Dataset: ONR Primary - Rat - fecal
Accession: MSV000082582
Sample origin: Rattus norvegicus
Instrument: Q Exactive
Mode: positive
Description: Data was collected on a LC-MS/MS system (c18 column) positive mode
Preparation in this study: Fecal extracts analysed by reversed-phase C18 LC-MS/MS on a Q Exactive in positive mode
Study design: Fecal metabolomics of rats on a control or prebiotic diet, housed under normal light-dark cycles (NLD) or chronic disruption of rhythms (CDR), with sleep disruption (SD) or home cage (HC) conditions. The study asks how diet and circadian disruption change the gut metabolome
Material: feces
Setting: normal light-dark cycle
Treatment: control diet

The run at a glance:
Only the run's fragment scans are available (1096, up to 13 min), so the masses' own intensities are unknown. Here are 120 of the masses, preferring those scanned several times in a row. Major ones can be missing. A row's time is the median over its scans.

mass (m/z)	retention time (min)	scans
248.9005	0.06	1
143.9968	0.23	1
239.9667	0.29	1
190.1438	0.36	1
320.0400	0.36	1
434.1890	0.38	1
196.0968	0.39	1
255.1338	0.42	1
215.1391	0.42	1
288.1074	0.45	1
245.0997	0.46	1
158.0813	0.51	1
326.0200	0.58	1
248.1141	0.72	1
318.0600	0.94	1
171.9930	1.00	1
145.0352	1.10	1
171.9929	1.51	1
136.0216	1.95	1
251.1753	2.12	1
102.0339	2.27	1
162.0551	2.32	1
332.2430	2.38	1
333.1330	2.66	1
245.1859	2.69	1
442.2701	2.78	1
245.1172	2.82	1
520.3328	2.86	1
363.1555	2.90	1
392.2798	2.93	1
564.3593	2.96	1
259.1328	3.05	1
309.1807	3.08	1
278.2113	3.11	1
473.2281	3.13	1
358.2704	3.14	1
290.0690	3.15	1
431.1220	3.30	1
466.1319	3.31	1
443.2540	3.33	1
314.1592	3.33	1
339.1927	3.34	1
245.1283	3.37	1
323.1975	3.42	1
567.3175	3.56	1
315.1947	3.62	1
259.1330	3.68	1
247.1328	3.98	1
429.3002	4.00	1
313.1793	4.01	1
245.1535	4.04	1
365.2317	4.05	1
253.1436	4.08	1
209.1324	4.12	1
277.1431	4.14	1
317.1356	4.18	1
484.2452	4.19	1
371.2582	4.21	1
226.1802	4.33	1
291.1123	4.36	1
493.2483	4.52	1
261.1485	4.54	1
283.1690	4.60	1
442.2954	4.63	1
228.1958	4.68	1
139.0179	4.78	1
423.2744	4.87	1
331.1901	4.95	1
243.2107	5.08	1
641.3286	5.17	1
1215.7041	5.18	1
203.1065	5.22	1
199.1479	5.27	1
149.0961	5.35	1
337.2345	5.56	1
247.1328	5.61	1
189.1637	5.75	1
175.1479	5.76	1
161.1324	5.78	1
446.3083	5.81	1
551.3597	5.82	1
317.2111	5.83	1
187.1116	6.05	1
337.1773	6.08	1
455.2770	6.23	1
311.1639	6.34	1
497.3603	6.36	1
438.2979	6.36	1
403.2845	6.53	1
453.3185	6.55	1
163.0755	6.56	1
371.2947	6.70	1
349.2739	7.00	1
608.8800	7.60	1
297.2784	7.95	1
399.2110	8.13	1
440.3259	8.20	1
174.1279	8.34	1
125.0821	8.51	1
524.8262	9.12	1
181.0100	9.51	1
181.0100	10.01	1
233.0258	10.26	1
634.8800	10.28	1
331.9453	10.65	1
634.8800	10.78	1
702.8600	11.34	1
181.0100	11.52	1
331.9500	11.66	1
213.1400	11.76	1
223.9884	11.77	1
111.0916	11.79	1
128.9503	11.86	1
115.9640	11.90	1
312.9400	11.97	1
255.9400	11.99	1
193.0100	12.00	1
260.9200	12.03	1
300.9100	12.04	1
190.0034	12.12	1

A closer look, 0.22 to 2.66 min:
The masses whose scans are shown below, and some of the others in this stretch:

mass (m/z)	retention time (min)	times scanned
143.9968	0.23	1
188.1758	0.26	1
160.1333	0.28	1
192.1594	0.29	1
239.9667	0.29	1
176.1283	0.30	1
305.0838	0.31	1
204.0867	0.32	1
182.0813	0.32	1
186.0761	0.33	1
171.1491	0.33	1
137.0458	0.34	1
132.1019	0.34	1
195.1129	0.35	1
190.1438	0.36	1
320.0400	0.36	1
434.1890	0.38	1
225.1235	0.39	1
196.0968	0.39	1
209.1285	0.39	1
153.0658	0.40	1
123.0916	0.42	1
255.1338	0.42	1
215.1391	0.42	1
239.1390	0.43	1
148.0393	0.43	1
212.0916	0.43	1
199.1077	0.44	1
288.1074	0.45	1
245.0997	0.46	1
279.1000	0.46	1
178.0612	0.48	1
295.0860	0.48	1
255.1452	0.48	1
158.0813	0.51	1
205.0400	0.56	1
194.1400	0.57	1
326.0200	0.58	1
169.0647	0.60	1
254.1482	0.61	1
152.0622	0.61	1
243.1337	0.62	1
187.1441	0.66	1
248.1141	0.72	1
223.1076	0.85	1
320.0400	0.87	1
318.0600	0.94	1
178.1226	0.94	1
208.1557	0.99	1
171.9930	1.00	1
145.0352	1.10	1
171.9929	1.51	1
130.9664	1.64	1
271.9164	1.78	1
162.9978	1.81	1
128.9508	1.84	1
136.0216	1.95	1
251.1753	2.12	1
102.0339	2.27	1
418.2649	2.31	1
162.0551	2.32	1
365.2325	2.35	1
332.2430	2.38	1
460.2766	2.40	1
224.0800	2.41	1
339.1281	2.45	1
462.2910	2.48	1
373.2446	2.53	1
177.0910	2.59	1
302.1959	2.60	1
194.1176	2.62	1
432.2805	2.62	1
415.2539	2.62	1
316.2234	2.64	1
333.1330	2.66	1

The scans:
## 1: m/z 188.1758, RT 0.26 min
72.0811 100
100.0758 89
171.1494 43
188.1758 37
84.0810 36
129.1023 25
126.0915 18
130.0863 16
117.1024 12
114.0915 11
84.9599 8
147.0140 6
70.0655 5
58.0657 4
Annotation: C9H21N3O, seen as [M+H]+. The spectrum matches N1-Acetylspermidine, CC(=O)NCCCNCCCCN (MSI level 2).
Fragment ions: 58.0657 = C3H8N+ loss of C6H14N2O | 70.0655 = C4H8N+ loss of C5H14N2O | 72.0811 = C4H10N+ loss of C5H12N2O | 84.0810 = C5H10N+ loss of C4H12N2O | 100.0758 = C5H10NO+ loss of C4H12N2 | 114.0915 = C6H12NO+ loss of C3H10N2 | 117.1024 = C5H13N2O+ loss of C4H9N | 129.1023 = C6H13N2O+ loss of C3H9N | 171.1494 = C9H19N2O+ loss of NH3 | 188.1758 = precursor

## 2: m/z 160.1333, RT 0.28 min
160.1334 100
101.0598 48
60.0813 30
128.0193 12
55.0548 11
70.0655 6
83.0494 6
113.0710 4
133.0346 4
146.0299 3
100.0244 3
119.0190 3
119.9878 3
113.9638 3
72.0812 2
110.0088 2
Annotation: Composition C8H18NO2+; not identified further.
Fragment ions: 55.0548 = C4H7+ loss of C4H11NO2 | 60.0813 = C3H10N+ loss of C5H8O2 | 70.0655 = C4H8N+ loss of C4H10O2 | 72.0812 = C4H10N+ loss of C4H8O2 | 83.0494 = C5H7O+ | 101.0598 = C5H9O2+ loss of C3H9N | 160.1334 = precursor

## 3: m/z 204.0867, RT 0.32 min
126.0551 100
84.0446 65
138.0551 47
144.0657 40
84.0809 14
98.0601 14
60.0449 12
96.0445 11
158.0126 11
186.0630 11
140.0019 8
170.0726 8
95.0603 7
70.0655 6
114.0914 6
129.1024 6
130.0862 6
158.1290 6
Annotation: Likely N-acetylglucosamine, CC(=O)NC1C(O)OC(CO)C(O)C1O or a close isomer (C8H15NO6, [M+H-H2O]+).
Structure candidates for C8H15NO6 [M+H-H2O]+, most likely first: N-acetylglucosamine, CC(=O)NC1C(O)OC(CO)C(O)C1O (44%) | N-Acetyl-D-Mannosamine, CC(=O)NC(C=O)C(O)C(O)C(O)CO (5%) | none of these (51%)
Fragment ions: 60.0449 = C2H6NO+ loss of C6H8O4 | 70.0655 = C4H8N+ loss of C4H6O5 | 84.0446 = C4H6NO+ loss of C4H8O4 | 84.0809 = C5H10N+ loss of C3H4O5 | 96.0445 = C5H6NO+ loss of C3H8O4 | 98.0601 = C5H8NO+ loss of C3H6O4 | 114.0914 = C6H12NO+ loss of C2H2O4 | 126.0551 = C6H8NO2+ loss of C2H6O3 | 130.0862 = C6H12NO2+ loss of C2H2O3 | 138.0551 = C7H8NO2+ | 144.0657 = C6H10NO3+ loss of C2H4O2

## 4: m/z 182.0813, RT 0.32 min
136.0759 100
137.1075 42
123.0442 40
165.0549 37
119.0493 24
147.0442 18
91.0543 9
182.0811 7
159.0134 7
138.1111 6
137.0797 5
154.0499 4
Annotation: C9H11NO3, seen as [M+H]+; assigned to Tyrosine, NC(Cc1ccc(O)cc1)C(=O)O. Likely class: Carboxylic acids and derivatives.
Structure candidates for C9H11NO3 [M+H]+, most likely first: Tyrosine, NC(Cc1ccc(O)cc1)C(=O)O (95%) | none of these (5%)
Fragment ions: 91.0543 = C7H7+ benzyl/tropylium | 119.0493 = C8H7O+ loss of CH5NO2 | 123.0442 = C7H7O2+ loss of C2H5NO | 136.0759 = C8H10NO+ tyrosine immonium | 147.0442 = C9H7O2+ loss of H2O + NH3 | 154.0499 = C7H8NO3+ loss of C2H4 | 165.0549 = C9H9O3+ loss of NH3 | 182.0811 = precursor

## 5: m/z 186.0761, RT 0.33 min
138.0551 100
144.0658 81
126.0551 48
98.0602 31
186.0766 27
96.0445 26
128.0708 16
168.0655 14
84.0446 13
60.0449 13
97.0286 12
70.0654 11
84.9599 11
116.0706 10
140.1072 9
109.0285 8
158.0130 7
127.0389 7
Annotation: Elutes with scan 3, and together they fit one molecule, C8H15NO6, as [M+H-H2O]+ there and [M+H-2H2O]+ here. That would make the ion C8H12NO4+.
Structure candidates, most likely first: N-acetylglucosamine, CC(=O)NC1C(O)OC(CO)C(O)C1O as [M+H-2H2O]+ (28%) | CC(=O)NC1=CC(O)C(CO)OC1O as [M+H-H2O]+ (7%) | CC(=O)NC1C2OCC(O2)C(O)C1O as [M+H-H2O]+ (6%) | N-Acetyl-D-Mannosamine, CC(=O)NC(C=O)C(O)C(O)C(O)CO as [M+H-2H2O]+ (5%) | CC(=O)NC1C(O)OC2COC1C2O as [M+H-H2O]+ (3%) | none of these (51%)
Fragment ions: 60.0449 = C2H6NO+ loss of C6H6O3 | 70.0654 = C4H8N+ loss of C4H4O4 | 84.0446 = C4H6NO+ loss of C4H6O3 | 96.0445 = C5H6NO+ loss of C3H6O3 | 97.0286 = C5H5O2+ loss of C3H7NO2 | 98.0602 = C5H8NO+ loss of C3H4O3 | 109.0285 = C6H5O2+ loss of C2H7NO2 | 116.0706 = C5H10NO2+ loss of C3H2O2 | 126.0551 = C6H8NO2+ loss of C2H4O2 | 127.0389 = C6H7O3+ loss of C2H5NO | 128.0708 = C6H10NO2+ loss of C2H2O2 | 138.0551 = C7H8NO2+ loss of CH4O2 | 144.0658 = C6H10NO3+ loss of C2H2O | 168.0655 = C8H10NO3+ loss of H2O | 186.0766 = precursor

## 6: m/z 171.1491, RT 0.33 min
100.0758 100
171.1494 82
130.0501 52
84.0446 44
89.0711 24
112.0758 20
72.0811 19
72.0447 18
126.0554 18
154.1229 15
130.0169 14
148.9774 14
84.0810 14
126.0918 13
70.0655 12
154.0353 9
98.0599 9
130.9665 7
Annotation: Composition C9H19N2O+; not identified further.
Fragment ions: 70.0655 = C4H8N+ loss of C5H11NO | 72.0447 = C3H6NO+ loss of C6H13N | 72.0811 = C4H10N+ loss of C5H9NO | 84.0446 = C4H6NO+ loss of C5H13N | 84.0810 = C5H10N+ loss of C4H9NO | 89.0711 = C3H9N2O+ loss of C6H10 | 98.0599 = C5H8NO+ loss of C4H11N | 100.0758 = C5H10NO+ loss of C4H9N | 112.0758 = C6H10NO+ loss of C3H9N | 126.0918 = C7H12NO+ loss of C2H7N | 154.1229 = C9H16NO+ loss of NH3 | 171.1494 = precursor

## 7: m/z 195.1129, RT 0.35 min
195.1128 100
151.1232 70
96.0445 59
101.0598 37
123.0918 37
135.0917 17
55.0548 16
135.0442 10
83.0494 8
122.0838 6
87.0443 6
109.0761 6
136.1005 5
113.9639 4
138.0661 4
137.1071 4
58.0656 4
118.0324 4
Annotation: Composition C10H15N2O2+; not identified further.
Fragment ions: 55.0548 = C4H7+ loss of C6H8N2O2 | 58.0656 = C3H8N+ loss of C7H7NO2 | 83.0494 = C5H7O+ loss of C5H8N2O | 87.0443 = C4H7O2+ loss of C6H8N2 | 96.0445 = C5H6NO+ loss of C5H9NO | 101.0598 = C5H9O2+ loss of C5H6N2 | 109.0761 = C6H9N2+ loss of C4H6O2 | 123.0918 = C7H11N2+ loss of C3H4O2 | 135.0442 = C8H7O2+ loss of C2H8N2 | 135.0917 = C8H11N2+ loss of C2H4O2 | 137.1071 = C8H13N2+ loss of C2H2O2 | 151.1232 = C9H15N2+ loss of CO2 | 195.1128 = precursor

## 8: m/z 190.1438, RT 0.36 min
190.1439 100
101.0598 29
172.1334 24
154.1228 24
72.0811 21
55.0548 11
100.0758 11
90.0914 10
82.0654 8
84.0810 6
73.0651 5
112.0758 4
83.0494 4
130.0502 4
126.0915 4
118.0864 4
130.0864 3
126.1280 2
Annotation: Ion C9H20NO3+, likely [M+H]+ of C9H19NO3; structure open.
Structure candidates for C9H19NO3 [M+H]+, most likely first: CC(O)C(C)NCCCCC(=O)O (in silico) (8%) | 5-(4-hydroxybutylamino)pentanoic acid, O=C(O)CCCCNCCCCO (7%) | none of these (85%)
Fragment ions: 55.0548 = C4H7+ loss of C5H13NO3 | 72.0811 = C4H10N+ loss of C5H10O3 | 73.0651 = C4H9O+ loss of C5H11NO2 | 82.0654 = C5H8N+ | 83.0494 = C5H7O+ | 84.0810 = C5H10N+ loss of C4H10O3 | 90.0914 = C4H12NO+ loss of C5H8O2 | 100.0758 = C5H10NO+ loss of C4H10O2 | 101.0598 = C5H9O2+ loss of C4H11NO | 112.0758 = C6H10NO+ | 118.0864 = C5H12NO2+ loss of C4H8O | 126.0915 = C7H12NO+ | 126.1280 = C8H16N+ loss of CH2O2 + H2O | 130.0864 = C6H12NO2+ loss of C3H8O | 154.1228 = C9H16NO+ loss of 2 H2O | 172.1334 = C9H18NO2+ loss of H2O | 190.1439 = precursor

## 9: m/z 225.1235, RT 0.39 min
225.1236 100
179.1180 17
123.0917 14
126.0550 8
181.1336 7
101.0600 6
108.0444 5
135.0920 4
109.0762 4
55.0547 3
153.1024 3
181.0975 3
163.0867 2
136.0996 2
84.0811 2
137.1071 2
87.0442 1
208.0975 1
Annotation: Ion C11H17N2O3+, likely [M+H]+ of C11H16N2O3; structure open.
Fragment ions: 55.0547 = C4H7+ loss of C7H10N2O3 | 84.0811 = C5H10N+ loss of C6H7NO3 | 87.0442 = C4H7O2+ loss of C7H10N2O | 101.0600 = C5H9O2+ loss of C6H8N2O | 108.0444 = C6H6NO+ loss of C5H11NO2 | 109.0762 = C6H9N2+ loss of C5H8O3 | 123.0917 = C7H11N2+ loss of C4H6O3 | 126.0550 = C6H8NO2+ loss of C5H9NO | 135.0920 = C8H11N2+ loss of C3H6O3 | 137.1071 = C8H13N2+ loss of C3H4O3 | 153.1024 = C8H13N2O+ loss of C3H4O2 | 163.0867 = C9H11N2O+ loss of C2H6O2 | 179.1180 = C10H15N2O+ loss of CH2O2 | 181.0975 = C9H13N2O2+ loss of C2H4O | 181.1336 = C10H17N2O+ loss of CO2 | 208.0975 = C11H14NO3+ loss of NH3 | 225.1236 = precursor

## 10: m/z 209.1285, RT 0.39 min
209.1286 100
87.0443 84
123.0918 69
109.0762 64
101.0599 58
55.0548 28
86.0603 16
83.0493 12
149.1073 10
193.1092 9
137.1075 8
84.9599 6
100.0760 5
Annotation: Composition C11H17N2O2+; not identified further.
Fragment ions: 55.0548 = C4H7+ loss of C7H10N2O2 | 83.0493 = C5H7O+ loss of C6H10N2O | 86.0603 = C4H8NO+ loss of C7H9NO | 87.0443 = C4H7O2+ loss of C7H10N2 | 100.0760 = C5H10NO+ loss of C6H7NO | 101.0599 = C5H9O2+ loss of C6H8N2 | 109.0762 = C6H9N2+ loss of C5H8O2 | 123.0918 = C7H11N2+ loss of C4H6O2 | 137.1075 = C8H13N2+ loss of C3H4O2 | 149.1073 = C9H13N2+ loss of C2H4O2 | 193.1092 = C11H15NO2+• | 209.1286 = precursor

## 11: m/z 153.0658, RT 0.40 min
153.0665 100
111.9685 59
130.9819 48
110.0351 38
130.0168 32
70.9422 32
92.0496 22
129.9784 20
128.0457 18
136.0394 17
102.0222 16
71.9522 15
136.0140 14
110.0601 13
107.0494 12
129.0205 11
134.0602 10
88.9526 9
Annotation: Ion C7H9N2O2+, likely [M+H]+ of C7H8N2O2; structure open.

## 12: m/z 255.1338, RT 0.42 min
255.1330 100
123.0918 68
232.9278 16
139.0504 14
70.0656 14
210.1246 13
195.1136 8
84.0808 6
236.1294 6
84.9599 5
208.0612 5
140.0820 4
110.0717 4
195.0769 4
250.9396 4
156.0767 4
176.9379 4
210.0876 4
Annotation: Composition C12H19N2O4+; not identified further.
Fragment ions: 70.0656 = C4H8N+ loss of C8H11NO4 | 84.0808 = C5H10N+ loss of C7H9NO4 | 123.0918 = C7H11N2+ loss of C5H8O4 | 139.0504 = C6H7N2O2+ loss of C6H12O2 | 195.0769 = C9H11N2O3+ loss of C3H8O | 195.1136 = C10H15N2O2+ loss of C2H4O2 | 255.1330 = precursor

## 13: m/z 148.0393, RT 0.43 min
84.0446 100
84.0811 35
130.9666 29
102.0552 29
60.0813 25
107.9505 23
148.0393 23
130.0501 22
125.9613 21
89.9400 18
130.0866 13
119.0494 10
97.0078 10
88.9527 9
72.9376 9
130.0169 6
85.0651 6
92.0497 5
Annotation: Ion formula probably C8H6NO2+. May be an in-source fragment.

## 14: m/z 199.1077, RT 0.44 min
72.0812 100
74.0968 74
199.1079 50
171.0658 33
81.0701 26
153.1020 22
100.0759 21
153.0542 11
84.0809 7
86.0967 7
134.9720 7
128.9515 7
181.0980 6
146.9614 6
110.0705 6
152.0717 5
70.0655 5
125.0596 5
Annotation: Composition C9H15N2O3+; not identified further.
Structure candidates, most likely first: 1-[(2S)-2-amino-3-methylbutanoyl]pyrrolidine-2,5-dione, CC(C)C(N)C(=O)N1C(=O)CCC1=O as [M+H]+ (10%) | 2-[(2-acetamidoacetyl)amino]-3-methylbutanoic acid, CC(=O)NCC(=O)NC(C(=O)O)C(C)C as [M+H-H2O]+ (3%) | CC(=O)C1NC(=O)C(C(C)C)NC1=O as [M+H]+ (in silico) (3%) | none of these (84%)
Fragment ions: 70.0655 = C4H8N+ loss of C5H7NO3 | 72.0812 = C4H10N+ loss of C5H5NO3 | 74.0968 = C4H12N+ loss of C5H3NO3 | 81.0701 = C6H9+ loss of C3H6N2O3 | 84.0809 = C5H10N+ loss of C4H5NO3 | 86.0967 = C5H12N+ loss of C4H3NO3 | 100.0759 = C5H10NO+ loss of C4H5NO2 | 125.0596 = C7H9O2+ loss of C2H6N2O | 152.0717 = C8H10NO2+ loss of CH5NO | 153.0542 = C8H9O3+ loss of CH6N2 | 153.1020 = C8H13N2O+ loss of CH2O2 | 181.0980 = C9H13N2O2+ loss of H2O | 199.1079 = precursor

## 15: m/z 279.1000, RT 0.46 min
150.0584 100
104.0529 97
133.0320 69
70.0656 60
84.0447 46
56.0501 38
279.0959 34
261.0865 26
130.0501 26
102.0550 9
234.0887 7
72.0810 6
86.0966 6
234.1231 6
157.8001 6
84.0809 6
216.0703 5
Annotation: Formula C10H18N2O5S, ion [M+H]+. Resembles gamma-Glutamylmethionine (CSCCC(N=C(O)CCC(N)C(=O)O)C(=O)O) but not peak for peak; possibly an isomer.
Fragment ions: 56.0501 = C3H6N+ | 84.0447 = C4H6NO+ loss of C6H13NO4S | 102.0550 = C4H8NO2+ loss of C6H11NO3S | 104.0529 = C4H10NS+ loss of C6H9NO5 | 130.0501 = C5H8NO3+ loss of C5H11NO2S | 133.0320 = C5H9O2S+ loss of C5H10N2O3 | 150.0584 = C5H12NO2S+ loss of C5H7NO3

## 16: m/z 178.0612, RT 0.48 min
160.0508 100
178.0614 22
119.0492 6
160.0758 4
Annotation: Ion C8H8N3O2+, likely [M+H]+ of C8H7N3O2; structure open.
Fragment ions: 160.0508 = C8H6N3O+ loss of H2O | 178.0614 = precursor

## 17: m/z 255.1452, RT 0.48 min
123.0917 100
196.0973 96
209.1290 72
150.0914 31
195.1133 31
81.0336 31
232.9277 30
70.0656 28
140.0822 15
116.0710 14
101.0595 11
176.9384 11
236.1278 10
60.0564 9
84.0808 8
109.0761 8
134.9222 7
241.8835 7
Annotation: Ion C11H19N4O3+, likely [M+H]+ of C11H18N4O3; structure open.
Fragment ions: 70.0656 = C4H8N+ loss of C7H11N3O3 | 81.0336 = C5H5O+ loss of C6H14N4O2 | 84.0808 = C5H10N+ loss of C6H9N3O3 | 101.0595 = C5H9O2+ loss of C6H10N4O | 109.0761 = C6H9N2+ loss of C5H10N2O3 | 116.0710 = C5H10NO2+ loss of C6H9N3O | 123.0917 = C7H11N2+ loss of C4H8N2O3 | 140.0822 = C6H10N3O+ loss of C5H9NO2 | 150.0914 = C9H12NO+ loss of C2H7N3O2 | 195.1133 = C10H15N2O2+ loss of CH4N2O | 196.0973 = C10H14NO3+ loss of CH5N3

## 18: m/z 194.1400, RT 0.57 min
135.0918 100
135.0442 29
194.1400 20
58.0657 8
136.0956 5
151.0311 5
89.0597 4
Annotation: Ion C9H16N5+, likely [M+H]+ of C9H15N5; structure open.
Fragment ions: 58.0657 = C3H8N+ loss of C6H8N4 | 135.0918 = C8H11N2+ loss of CH5N3 | 194.1400 = precursor

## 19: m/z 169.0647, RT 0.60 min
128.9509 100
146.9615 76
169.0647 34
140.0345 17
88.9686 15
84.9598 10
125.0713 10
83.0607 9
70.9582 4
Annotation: Ion formula probably C12H9O+. May be an in-source fragment. Much of the strong signal is not assigned to this ion.

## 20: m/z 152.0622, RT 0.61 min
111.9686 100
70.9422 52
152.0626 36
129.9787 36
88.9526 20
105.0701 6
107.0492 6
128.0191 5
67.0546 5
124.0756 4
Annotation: Not annotated.

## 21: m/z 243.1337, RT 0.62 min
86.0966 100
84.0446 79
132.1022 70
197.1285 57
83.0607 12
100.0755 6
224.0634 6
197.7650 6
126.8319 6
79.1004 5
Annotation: Composition C11H19N2O4+; not identified further.
Fragment ions: 83.0607 = C4H7N2+ loss of C7H12O4 | 84.0446 = C4H6NO+ loss of C7H13NO3 | 86.0966 = C5H12N+ loss of C6H7NO4 | 100.0755 = C5H10NO+ loss of C6H9NO3 | 132.1022 = C6H14NO2+ loss of C5H5NO2 | 197.1285 = C10H17N2O2+ loss of CH2O2

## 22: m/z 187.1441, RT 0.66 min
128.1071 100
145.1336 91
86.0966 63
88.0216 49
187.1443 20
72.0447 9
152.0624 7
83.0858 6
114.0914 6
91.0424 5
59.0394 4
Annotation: C9H18N2O2, seen as [M+H]+; assigned to N-(5-acetamidopentyl)acetamide, CC(=O)NCCCCCNC(C)=O. Likely class: Carboxylic acids and derivatives.
Structure candidates for C9H18N2O2 [M+H]+, most likely first: N-(5-acetamidopentyl)acetamide, CC(=O)NCCCCCNC(C)=O (97%) | none of these (3%)
Fragment ions: 72.0447 = C3H6NO+ loss of C6H13NO | 83.0858 = C6H11+ loss of C3H8N2O2 | 86.0966 = C5H12N+ loss of C4H7NO2 | 114.0914 = C6H12NO+ loss of C3H7NO | 128.1071 = C7H14NO+ loss of C2H5NO | 145.1336 = C7H17N2O+ loss of C2H2O | 187.1443 = precursor

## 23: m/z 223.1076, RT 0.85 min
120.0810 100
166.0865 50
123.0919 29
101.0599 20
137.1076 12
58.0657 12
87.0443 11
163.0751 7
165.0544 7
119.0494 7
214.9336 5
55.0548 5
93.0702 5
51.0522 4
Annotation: Formula C11H14N2O3, ion [M+H]+. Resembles Glycyl-L-phenylalanine (NCC(=O)NC(Cc1ccccc1)C(=O)O) but not peak for peak; possibly an isomer.
Fragment ions: 55.0548 = C4H7+ loss of C7H8N2O3 | 58.0657 = C3H8N+ loss of C8H7NO3 | 87.0443 = C4H7O2+ loss of C7H8N2O | 93.0702 = C7H9+ loss of C4H6N2O3 | 101.0599 = C5H9O2+ loss of C6H6N2O | 119.0494 = C8H7O+ loss of C3H8N2O2 | 120.0810 = C8H10N+ loss of C3H5NO3 | 165.0544 = C9H9O3+ loss of C2H6N2 | 166.0865 = C9H12NO2+ loss of C2H3NO

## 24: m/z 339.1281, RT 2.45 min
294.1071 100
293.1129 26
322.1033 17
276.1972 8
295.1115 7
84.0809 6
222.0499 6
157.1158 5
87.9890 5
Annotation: Neutral losses: CH3NO to 294.1071. Low-mass fragments fit 84.0809 C5H10N+.

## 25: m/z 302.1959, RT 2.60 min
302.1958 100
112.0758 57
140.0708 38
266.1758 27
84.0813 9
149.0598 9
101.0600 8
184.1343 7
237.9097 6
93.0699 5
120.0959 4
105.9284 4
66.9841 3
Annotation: Ion C15H28NO5+, likely [M+H]+ of C15H27NO5; structure open.
Fragment ions: 84.0813 = C5H10N+ | 93.0699 = C7H9+ | 101.0600 = C5H9O2+ | 112.0758 = C6H10NO+ loss of C9H18O4 | 140.0708 = C7H10NO2+ loss of C8H18O3 | 149.0598 = C9H9O2+ | 184.1343 = C10H18NO2+ loss of C5H10O3 | 266.1758 = C15H24NO3+ loss of 2 H2O | 302.1958 = precursor

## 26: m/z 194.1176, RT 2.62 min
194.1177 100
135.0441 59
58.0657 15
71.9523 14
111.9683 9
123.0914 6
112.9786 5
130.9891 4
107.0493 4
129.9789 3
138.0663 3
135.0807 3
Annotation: Ion C11H16NO2+, likely [M]+ of C11H16NO2; structure open.
Structure candidates for C11H16NO2 [M]+, most likely first: (4-carboxyphenyl)methyl-trimethylazanium, C[N+](C)(C)Cc1ccc(C(=O)O)cc1 (48%) | (3-carboxyphenyl)methyl-trimethylazanium, C[N+](C)(C)Cc1cccc(C(=O)O)c1 (3%) | none of these (49%)
Fragment ions: 58.0657 = C3H8N+ loss of C8H8O2 | 107.0493 = C7H7O+ loss of C4H9NO | 135.0441 = C8H7O2+ loss of C3H9N | 135.0807 = C9H11O+ loss of C2H5NO | 194.1177 = precursor

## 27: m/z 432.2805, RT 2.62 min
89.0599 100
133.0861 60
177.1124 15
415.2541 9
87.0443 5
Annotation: Likely Nonaethylene glycol, OCCOCCOCCOCCOCCOCCOCCOCCOCCO (C18H38O10, [M+NH4]+).
Structure candidates for C18H38O10 [M+NH4]+, most likely first: Nonaethylene glycol, OCCOCCOCCOCCOCCOCCOCCOCCOCCO (88%) | none of these (12%)
Fragment ions: 87.0443 = C4H7O2+ | 89.0599 = C4H9O2+ | 133.0861 = C6H13O3+ | 177.1124 = C8H17O4+ | 415.2541 = C18H39O10+ loss of NH3

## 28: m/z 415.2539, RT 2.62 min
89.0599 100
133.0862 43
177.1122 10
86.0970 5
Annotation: Elutes with scan 27, and together they fit one molecule, C18H38O10, as [M+NH4]+ there and [M+H]+ here. C18H38O10, seen as [M+H]+; assigned to Nonaethylene glycol, OCCOCCOCCOCCOCCOCCOCCOCCOCCO.
Structure candidates for C18H38O10 [M+H]+, most likely first: Nonaethylene glycol, OCCOCCOCCOCCOCCOCCOCCOCCOCCO (92%) | none of these (8%)
Fragment ions: 89.0599 = C4H9O2+ | 133.0862 = C6H13O3+ | 177.1122 = C8H17O4+

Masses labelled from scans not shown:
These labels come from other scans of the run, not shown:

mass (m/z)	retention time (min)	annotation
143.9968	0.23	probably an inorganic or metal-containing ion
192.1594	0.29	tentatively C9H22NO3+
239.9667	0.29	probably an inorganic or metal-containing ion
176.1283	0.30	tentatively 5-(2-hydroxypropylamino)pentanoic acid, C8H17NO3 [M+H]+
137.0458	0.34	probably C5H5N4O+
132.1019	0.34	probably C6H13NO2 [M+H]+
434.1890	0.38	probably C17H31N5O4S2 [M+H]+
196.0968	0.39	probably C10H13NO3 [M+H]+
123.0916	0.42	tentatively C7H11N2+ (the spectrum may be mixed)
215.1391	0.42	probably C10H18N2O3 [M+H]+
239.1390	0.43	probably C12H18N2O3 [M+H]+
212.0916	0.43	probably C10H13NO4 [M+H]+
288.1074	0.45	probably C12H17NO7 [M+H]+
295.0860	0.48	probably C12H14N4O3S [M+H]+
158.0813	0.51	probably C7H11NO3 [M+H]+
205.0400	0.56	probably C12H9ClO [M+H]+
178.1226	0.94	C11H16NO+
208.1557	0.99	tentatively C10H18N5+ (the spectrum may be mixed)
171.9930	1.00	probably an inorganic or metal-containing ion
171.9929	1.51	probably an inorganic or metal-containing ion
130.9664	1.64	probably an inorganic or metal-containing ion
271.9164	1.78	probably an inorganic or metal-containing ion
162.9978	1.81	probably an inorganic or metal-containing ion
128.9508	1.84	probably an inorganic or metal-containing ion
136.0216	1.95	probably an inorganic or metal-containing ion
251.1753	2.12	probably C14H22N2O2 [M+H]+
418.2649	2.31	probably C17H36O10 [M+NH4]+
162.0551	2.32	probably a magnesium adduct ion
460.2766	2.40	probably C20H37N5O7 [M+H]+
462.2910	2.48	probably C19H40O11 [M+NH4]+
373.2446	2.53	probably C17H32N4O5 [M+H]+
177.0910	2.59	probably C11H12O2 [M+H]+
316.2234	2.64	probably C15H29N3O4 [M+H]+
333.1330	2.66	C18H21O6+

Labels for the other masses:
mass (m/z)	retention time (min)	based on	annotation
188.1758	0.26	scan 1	putatively N1-Acetylspermidine, C9H21N3O [M+H]+
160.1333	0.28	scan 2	C8H18NO2+
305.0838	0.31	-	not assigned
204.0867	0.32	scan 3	likely N-acetylglucosamine or an isomer, C8H15NO6 [M+H-H2O]+
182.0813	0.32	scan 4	Tyrosine, C9H11NO3 [M+H]+
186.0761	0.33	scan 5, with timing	probably [M+H-2H2O]+ of the molecule that gives 204.0867 (likely N-acetylglucosamine or an isomer)
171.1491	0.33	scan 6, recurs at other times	C9H19N2O+ (perhaps background, or a peak's tail)
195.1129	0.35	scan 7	C10H15N2O2+
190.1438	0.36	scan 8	probably C9H19NO3 [M+H]+
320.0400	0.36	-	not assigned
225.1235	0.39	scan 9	probably C11H16N2O3 [M+H]+
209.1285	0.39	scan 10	C11H17N2O2+
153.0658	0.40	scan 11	probably C7H8N2O2 [M+H]+
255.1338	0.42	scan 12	C12H19N2O4+
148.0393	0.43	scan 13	tentatively C8H6NO2+
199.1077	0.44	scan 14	C9H15N2O3+
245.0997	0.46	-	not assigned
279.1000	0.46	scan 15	tentatively gamma-Glutamylmethionine or an isomer, C10H18N2O5S [M+H]+
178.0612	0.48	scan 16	probably C8H7N3O2 [M+H]+
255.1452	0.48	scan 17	probably C11H18N4O3 [M+H]+
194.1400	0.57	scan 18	probably C9H15N5 [M+H]+
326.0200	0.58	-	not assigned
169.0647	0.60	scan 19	tentatively C12H9O+ (the spectrum may be mixed)
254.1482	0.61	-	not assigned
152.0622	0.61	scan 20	not assigned
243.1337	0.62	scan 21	C11H19N2O4+
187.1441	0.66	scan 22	N-(5-acetamidopentyl)acetamide, C9H18N2O2 [M+H]+
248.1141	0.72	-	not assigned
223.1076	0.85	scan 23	tentatively Glycyl-L-phenylalanine or an isomer, C11H14N2O3 [M+H]+
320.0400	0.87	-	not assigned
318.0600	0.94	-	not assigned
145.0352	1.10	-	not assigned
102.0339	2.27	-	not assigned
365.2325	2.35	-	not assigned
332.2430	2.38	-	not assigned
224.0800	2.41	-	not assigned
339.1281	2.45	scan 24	not assigned
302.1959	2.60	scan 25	probably C15H27NO5 [M+H]+
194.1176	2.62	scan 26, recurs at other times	probably C11H16NO2 [M]+ (perhaps background, or a peak's tail)
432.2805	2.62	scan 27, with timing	probably [M+NH4]+ of the molecule that gives 415.2539 (Nonaethylene glycol), usually a lab contaminant
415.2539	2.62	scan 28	Nonaethylene glycol, C18H38O10 [M+H]+, usually a lab contaminant

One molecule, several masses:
- At 0.32 min, 2 masses probably come from one molecule, likely N-acetylglucosamine or an isomer (C8H15NO6): 204.0867 [M+H-H2O]+ and 186.0761 [M+H-2H2O]+.
- At 2.62 min, 2 masses probably come from one molecule, Nonaethylene glycol (C18H38O10), usually a lab contaminant: 415.2539 [M+H]+ and 432.2805 [M+NH4]+.